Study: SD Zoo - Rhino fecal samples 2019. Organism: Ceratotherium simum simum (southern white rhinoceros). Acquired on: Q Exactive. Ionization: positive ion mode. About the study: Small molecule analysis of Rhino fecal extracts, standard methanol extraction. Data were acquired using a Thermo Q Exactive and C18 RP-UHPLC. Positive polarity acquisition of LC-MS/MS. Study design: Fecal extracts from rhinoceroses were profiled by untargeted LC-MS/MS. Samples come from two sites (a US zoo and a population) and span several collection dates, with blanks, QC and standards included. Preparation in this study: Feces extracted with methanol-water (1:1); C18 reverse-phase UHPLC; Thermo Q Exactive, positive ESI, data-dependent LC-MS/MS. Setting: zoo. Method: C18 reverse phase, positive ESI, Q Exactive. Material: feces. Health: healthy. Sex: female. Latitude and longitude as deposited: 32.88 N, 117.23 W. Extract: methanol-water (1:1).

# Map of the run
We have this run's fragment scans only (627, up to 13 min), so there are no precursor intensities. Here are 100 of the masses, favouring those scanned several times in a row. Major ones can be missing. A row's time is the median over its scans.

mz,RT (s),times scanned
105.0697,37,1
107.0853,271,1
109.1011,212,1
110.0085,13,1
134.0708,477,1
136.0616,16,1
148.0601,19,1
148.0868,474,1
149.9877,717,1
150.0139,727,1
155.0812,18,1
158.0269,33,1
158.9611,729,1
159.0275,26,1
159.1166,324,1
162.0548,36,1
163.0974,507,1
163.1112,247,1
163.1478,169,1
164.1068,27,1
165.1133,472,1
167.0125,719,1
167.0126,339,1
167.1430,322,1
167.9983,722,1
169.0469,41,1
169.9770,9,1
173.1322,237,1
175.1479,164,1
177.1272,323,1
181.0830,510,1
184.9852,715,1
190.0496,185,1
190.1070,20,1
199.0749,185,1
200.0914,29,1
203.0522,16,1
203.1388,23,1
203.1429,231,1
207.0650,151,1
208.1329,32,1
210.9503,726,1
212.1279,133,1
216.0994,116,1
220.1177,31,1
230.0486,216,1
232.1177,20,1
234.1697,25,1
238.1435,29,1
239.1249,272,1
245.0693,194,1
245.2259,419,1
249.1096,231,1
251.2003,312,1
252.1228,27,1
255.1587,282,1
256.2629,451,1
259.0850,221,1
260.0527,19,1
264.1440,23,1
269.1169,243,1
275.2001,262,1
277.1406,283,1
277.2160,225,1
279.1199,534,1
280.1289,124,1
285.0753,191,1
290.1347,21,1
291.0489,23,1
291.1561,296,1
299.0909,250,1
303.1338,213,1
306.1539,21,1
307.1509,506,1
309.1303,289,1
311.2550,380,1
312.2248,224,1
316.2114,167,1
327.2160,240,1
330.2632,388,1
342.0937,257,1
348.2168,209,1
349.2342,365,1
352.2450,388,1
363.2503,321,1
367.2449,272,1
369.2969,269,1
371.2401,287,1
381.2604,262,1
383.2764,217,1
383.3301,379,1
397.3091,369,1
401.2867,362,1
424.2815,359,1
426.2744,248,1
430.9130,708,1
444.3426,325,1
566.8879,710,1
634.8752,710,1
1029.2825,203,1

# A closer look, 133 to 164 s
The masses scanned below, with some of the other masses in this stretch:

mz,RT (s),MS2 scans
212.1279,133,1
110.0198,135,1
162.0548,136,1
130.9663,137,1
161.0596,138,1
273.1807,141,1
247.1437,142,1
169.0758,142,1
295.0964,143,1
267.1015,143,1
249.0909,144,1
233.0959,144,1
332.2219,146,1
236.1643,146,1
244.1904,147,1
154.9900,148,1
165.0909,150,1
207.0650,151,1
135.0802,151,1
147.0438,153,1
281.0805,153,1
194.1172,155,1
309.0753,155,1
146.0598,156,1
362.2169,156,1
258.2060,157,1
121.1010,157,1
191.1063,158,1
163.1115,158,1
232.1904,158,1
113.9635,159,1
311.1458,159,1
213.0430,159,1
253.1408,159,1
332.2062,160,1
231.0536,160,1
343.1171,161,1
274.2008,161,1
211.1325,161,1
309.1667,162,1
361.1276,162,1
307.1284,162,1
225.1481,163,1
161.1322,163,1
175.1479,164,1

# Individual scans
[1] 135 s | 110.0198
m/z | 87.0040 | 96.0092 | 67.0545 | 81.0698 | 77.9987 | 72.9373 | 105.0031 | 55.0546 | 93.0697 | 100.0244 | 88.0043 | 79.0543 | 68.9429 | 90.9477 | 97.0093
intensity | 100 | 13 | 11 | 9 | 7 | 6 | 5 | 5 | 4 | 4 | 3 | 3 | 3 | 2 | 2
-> Reads as inorganic or metal-containing ion. A better scan would help confirm this. Estimated probability 0.90.

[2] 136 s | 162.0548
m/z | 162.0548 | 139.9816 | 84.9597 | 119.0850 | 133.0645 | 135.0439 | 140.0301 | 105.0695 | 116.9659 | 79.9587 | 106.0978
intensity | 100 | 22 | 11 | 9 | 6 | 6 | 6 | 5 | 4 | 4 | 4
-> Tentative composition C9H8NO2+. A better scan would help confirm this.

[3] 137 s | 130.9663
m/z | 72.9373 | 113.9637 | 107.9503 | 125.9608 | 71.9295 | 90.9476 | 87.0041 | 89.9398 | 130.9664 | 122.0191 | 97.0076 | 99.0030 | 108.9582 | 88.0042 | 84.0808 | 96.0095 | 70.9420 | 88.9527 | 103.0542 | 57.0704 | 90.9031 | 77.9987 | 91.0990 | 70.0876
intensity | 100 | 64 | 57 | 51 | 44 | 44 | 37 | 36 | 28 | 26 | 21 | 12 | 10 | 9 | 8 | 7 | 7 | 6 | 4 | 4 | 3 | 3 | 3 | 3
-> Likely iron adduct ion: FeC2H5NO2+. Estimated probability 0.97.

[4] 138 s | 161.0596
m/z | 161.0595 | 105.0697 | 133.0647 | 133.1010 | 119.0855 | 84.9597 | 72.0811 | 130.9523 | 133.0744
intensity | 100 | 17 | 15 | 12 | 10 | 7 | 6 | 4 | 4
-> Ion formula C10H9O2+; adduct and structure open.

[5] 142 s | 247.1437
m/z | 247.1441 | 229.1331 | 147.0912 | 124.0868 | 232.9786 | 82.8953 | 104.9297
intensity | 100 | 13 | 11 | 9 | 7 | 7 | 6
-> Tentative composition C14H19N2O2+.

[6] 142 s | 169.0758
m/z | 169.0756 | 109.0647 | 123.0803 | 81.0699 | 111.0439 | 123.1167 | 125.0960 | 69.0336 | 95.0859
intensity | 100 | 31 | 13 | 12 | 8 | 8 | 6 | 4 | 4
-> No confident formula. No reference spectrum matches.

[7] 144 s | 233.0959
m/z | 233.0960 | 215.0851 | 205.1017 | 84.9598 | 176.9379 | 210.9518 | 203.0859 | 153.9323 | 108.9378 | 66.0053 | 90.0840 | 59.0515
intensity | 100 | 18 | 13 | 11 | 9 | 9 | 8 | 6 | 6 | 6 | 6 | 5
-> Tentative composition C17H13O+.

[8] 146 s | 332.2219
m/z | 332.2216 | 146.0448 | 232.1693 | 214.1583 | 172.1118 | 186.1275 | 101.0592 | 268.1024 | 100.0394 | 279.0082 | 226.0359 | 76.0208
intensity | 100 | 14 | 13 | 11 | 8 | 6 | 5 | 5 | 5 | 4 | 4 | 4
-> Tentative composition C20H30NO3+. A better scan would help confirm this. Estimated probability 0.80.
Assigned peaks: 100.0394 = C4H6NO2+; 101.0592 = C5H9O2+; 172.1118 = C12H14N+ (C8H16O3 lost); 186.1275 = C13H16N+ (C7H14O3 lost); 214.1583 = C15H20N+ (C5H10O3 lost); 232.1693 = C15H22NO+ (C5H8O2 lost); 332.2216 = C20H30NO3+ (precursor)

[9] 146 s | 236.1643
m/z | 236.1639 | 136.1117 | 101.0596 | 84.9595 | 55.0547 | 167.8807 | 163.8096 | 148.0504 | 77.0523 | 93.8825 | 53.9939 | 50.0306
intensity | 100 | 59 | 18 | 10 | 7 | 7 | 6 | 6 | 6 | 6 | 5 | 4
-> Ion formula C14H22NO2+; adduct and structure open. A better scan would help confirm this. Estimated probability 0.98.
Assigned peaks: 55.0547 = C4H7+ (C10H15NO2 lost); 101.0596 = C5H9O2+ (C9H13N lost); 136.1117 = C9H14N+ (C5H8O2 lost); 236.1639 = C14H22NO2+ (precursor)

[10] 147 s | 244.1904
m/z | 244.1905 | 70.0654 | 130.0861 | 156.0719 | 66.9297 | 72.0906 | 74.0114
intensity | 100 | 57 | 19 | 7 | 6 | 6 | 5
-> C13H26NO3+; most likely C13H25NO3 as [M+H]+. No structure assigned. Estimated probability 0.77.
Assigned peaks: 70.0654 = C4H8N+ (C9H18O3 lost); 130.0861 = C6H12NO2+ (C7H14O lost); 244.1905 = C13H26NO3+ (precursor)

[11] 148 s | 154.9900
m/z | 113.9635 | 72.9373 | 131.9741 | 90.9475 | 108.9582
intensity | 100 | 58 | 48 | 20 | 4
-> Reads as inorganic or metal-containing ion. Estimated probability 0.80.

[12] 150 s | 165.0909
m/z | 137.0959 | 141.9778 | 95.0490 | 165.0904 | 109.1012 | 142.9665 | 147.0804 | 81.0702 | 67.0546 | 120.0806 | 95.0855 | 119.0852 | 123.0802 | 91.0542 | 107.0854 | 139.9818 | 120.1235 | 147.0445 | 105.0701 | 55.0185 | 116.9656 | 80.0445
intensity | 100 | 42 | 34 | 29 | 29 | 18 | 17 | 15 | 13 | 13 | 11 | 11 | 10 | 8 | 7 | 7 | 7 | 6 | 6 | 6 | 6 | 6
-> Losses from the precursor: H2O to 147.0804, CO to 137.0959, CH2O2 to 119.0852. Fragments with one fitting formula: 137.0959 C9H13O+, 123.0802 C8H11O+, 120.0806 C8H10N+, 119.0852 C9H11+, 109.1012 C8H13+, 107.0854 C8H11+, 105.0701 C8H9+, 95.0855 C7H11+, 95.0490 C6H7O+, 91.0542 C7H7+, 81.0702 C6H9+, 67.0546 C5H7+. No confident formula. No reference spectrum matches.

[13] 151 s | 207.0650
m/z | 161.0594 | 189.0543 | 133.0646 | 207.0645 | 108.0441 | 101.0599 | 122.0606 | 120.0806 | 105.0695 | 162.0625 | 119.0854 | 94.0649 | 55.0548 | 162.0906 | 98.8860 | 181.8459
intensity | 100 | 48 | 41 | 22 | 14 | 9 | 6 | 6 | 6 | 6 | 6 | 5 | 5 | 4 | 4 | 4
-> C11H11O4+; most likely C11H10O4 as [M+H]+. No structure assigned. Estimated probability 0.87.
Assigned peaks: 55.0548 = C4H7+ (C7H4O4 lost); 105.0695 = C8H9+ (C3H2O4 lost); 119.0854 = C9H11+ (C2O4 lost); 133.0646 = C9H9O+ (C2H2O3 lost); 161.0594 = C10H9O2+ (CH2O2 lost); 189.0543 = C11H9O3+ (H2O lost); 207.0645 = C11H11O4+ (precursor)

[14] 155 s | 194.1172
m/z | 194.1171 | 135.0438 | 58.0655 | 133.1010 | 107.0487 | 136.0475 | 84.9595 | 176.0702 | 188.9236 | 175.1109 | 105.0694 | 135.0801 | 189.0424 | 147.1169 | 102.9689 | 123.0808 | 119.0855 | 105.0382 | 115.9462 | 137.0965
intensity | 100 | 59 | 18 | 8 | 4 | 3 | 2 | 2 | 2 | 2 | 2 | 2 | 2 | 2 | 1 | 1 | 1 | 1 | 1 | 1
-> Tentatively (4-carboxyphenyl)methyl-trimethylazanium, C[N+](C)(C)Cc1ccc(C(=O)O)cc1 (C11H16NO2, [M]+). Estimated probability 0.55.
Ranked candidates for C11H16NO2 [M]+: (4-carboxyphenyl)methyl-trimethylazanium, C[N+](C)(C)Cc1ccc(C(=O)O)cc1 0.55; (3-carboxyphenyl)methyl-trimethylazanium, C[N+](C)(C)Cc1cccc(C(=O)O)c1 0.06; not listed 0.39
Assigned peaks: 58.0655 = C3H8N+ (C8H8O2 lost); 107.0487 = C7H7O+ (C4H9NO lost); 133.1010 = C10H13+ (CH3NO2 lost); 135.0438 = C8H7O2+ (C3H9N lost); 194.1171 = C11H16NO2+ (precursor)

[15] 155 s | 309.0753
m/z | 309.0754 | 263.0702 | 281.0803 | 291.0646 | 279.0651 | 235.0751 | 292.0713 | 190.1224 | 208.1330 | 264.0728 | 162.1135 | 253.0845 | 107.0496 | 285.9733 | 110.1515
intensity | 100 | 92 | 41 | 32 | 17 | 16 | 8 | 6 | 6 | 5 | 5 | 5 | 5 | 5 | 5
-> C18H13O5+; most likely C18H12O5 as [M+H]+. No structure assigned. Estimated probability 0.75.
Ranked candidates for C18H12O5 [M+H]+: 4,9,11-trihydroxy-2-methyl-11H-benzo[b]fluorene-5,10-dione, Cc1cc(O)c2c(c1)C(O)C1=C2C(=O)c2cccc(O)c2C1=O 0.06; Lagumycin B, Cc1cc(O)c2c(c1)COC1=C2C(=O)c2cccc(O)c2C1=O 0.05; not listed 0.89
Assigned peaks: 107.0496 = C7H7O+; 235.0751 = C16H11O2+ (C2H2O3 lost); 263.0702 = C17H11O3+ (CH2O2 lost); 279.0651 = C17H11O4+ (CH2O lost); 281.0803 = C17H13O4+ (CO lost); 291.0646 = C18H11O4+ (H2O lost); 309.0754 = C18H13O5+ (precursor)

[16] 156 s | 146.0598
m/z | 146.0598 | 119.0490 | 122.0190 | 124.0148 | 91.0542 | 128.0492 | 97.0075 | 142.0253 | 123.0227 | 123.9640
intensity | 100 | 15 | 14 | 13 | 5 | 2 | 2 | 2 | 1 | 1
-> Ion formula C9H8NO+; adduct and structure open.

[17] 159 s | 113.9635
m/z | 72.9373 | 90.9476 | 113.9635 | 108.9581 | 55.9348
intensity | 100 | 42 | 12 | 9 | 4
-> Likely iron adduct ion: FeC2H4NO+. Estimated probability 0.97.

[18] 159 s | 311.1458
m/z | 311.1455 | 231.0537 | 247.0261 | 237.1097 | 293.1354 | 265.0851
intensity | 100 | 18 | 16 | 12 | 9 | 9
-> Ion formula C14H24NaO6+; adduct and structure open. A better scan would help confirm this.

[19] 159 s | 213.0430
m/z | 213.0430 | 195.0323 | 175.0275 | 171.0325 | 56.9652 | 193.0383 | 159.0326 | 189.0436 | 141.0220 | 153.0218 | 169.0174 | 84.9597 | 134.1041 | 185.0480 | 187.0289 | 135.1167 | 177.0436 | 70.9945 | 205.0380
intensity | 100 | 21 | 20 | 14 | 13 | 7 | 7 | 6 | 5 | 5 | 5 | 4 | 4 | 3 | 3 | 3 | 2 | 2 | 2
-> Likely calcium adduct ion: CaC8H13O4+. Estimated probability 0.94.

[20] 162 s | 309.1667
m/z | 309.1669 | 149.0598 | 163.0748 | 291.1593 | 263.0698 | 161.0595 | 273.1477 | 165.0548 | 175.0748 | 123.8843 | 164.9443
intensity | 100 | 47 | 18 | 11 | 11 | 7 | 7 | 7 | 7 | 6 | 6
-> Ion formula C15H26NaO5+; adduct and structure open. This ion alone may not settle the call. Estimated probability 0.90.
Assigned peaks: 149.0598 = C9H9O2+; 161.0595 = C10H9O2+; 163.0748 = C10H11O2+; 165.0548 = C9H9O3+; 309.1669 = C15H26NaO5+ (precursor)

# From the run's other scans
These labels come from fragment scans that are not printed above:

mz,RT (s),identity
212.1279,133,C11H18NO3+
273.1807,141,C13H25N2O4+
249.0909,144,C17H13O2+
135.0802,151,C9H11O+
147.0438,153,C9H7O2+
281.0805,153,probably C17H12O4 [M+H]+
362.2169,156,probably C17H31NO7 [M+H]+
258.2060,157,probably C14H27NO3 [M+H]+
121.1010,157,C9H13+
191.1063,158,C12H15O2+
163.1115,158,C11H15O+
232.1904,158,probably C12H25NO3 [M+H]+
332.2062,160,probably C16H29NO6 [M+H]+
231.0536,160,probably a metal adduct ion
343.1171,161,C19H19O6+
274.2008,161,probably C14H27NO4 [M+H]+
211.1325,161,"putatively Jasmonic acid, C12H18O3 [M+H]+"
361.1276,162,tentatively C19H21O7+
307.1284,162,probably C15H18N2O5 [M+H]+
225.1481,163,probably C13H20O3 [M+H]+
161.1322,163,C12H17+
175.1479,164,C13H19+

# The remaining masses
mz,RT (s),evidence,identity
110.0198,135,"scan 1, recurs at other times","probably an inorganic or metal-containing ion (perhaps background, or a peak's tail)"
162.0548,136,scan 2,tentatively C9H8NO2+
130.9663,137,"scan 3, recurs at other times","probably an iron adduct ion (perhaps background, or a peak's tail)"
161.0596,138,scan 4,probably C10H9O2+
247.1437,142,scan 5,tentatively C14H19N2O2+
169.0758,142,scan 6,unknown
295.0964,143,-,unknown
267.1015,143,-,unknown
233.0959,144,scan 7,tentatively C17H13O+
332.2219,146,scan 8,tentatively C20H30NO3+
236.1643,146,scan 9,probably C14H22NO2+
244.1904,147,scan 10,probably C13H25NO3 [M+H]+
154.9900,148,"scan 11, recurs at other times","probably an inorganic or metal-containing ion (perhaps background, or a peak's tail)"
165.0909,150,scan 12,unknown
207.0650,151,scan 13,probably C11H10O4 [M+H]+
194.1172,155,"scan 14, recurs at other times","tentatively (4-carboxyphenyl)methyl-trimethylazanium, C11H16NO2 [M]+, usually a lab contaminant (perhaps background, or a peak's tail)"
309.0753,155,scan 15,probably C18H12O5 [M+H]+
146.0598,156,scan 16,probably C9H8NO+
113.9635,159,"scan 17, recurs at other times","probably an iron adduct ion (perhaps background, or a peak's tail)"
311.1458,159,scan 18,probably C14H24NaO6+
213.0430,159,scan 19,probably a calcium adduct ion
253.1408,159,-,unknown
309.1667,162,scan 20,probably C15H26NaO5+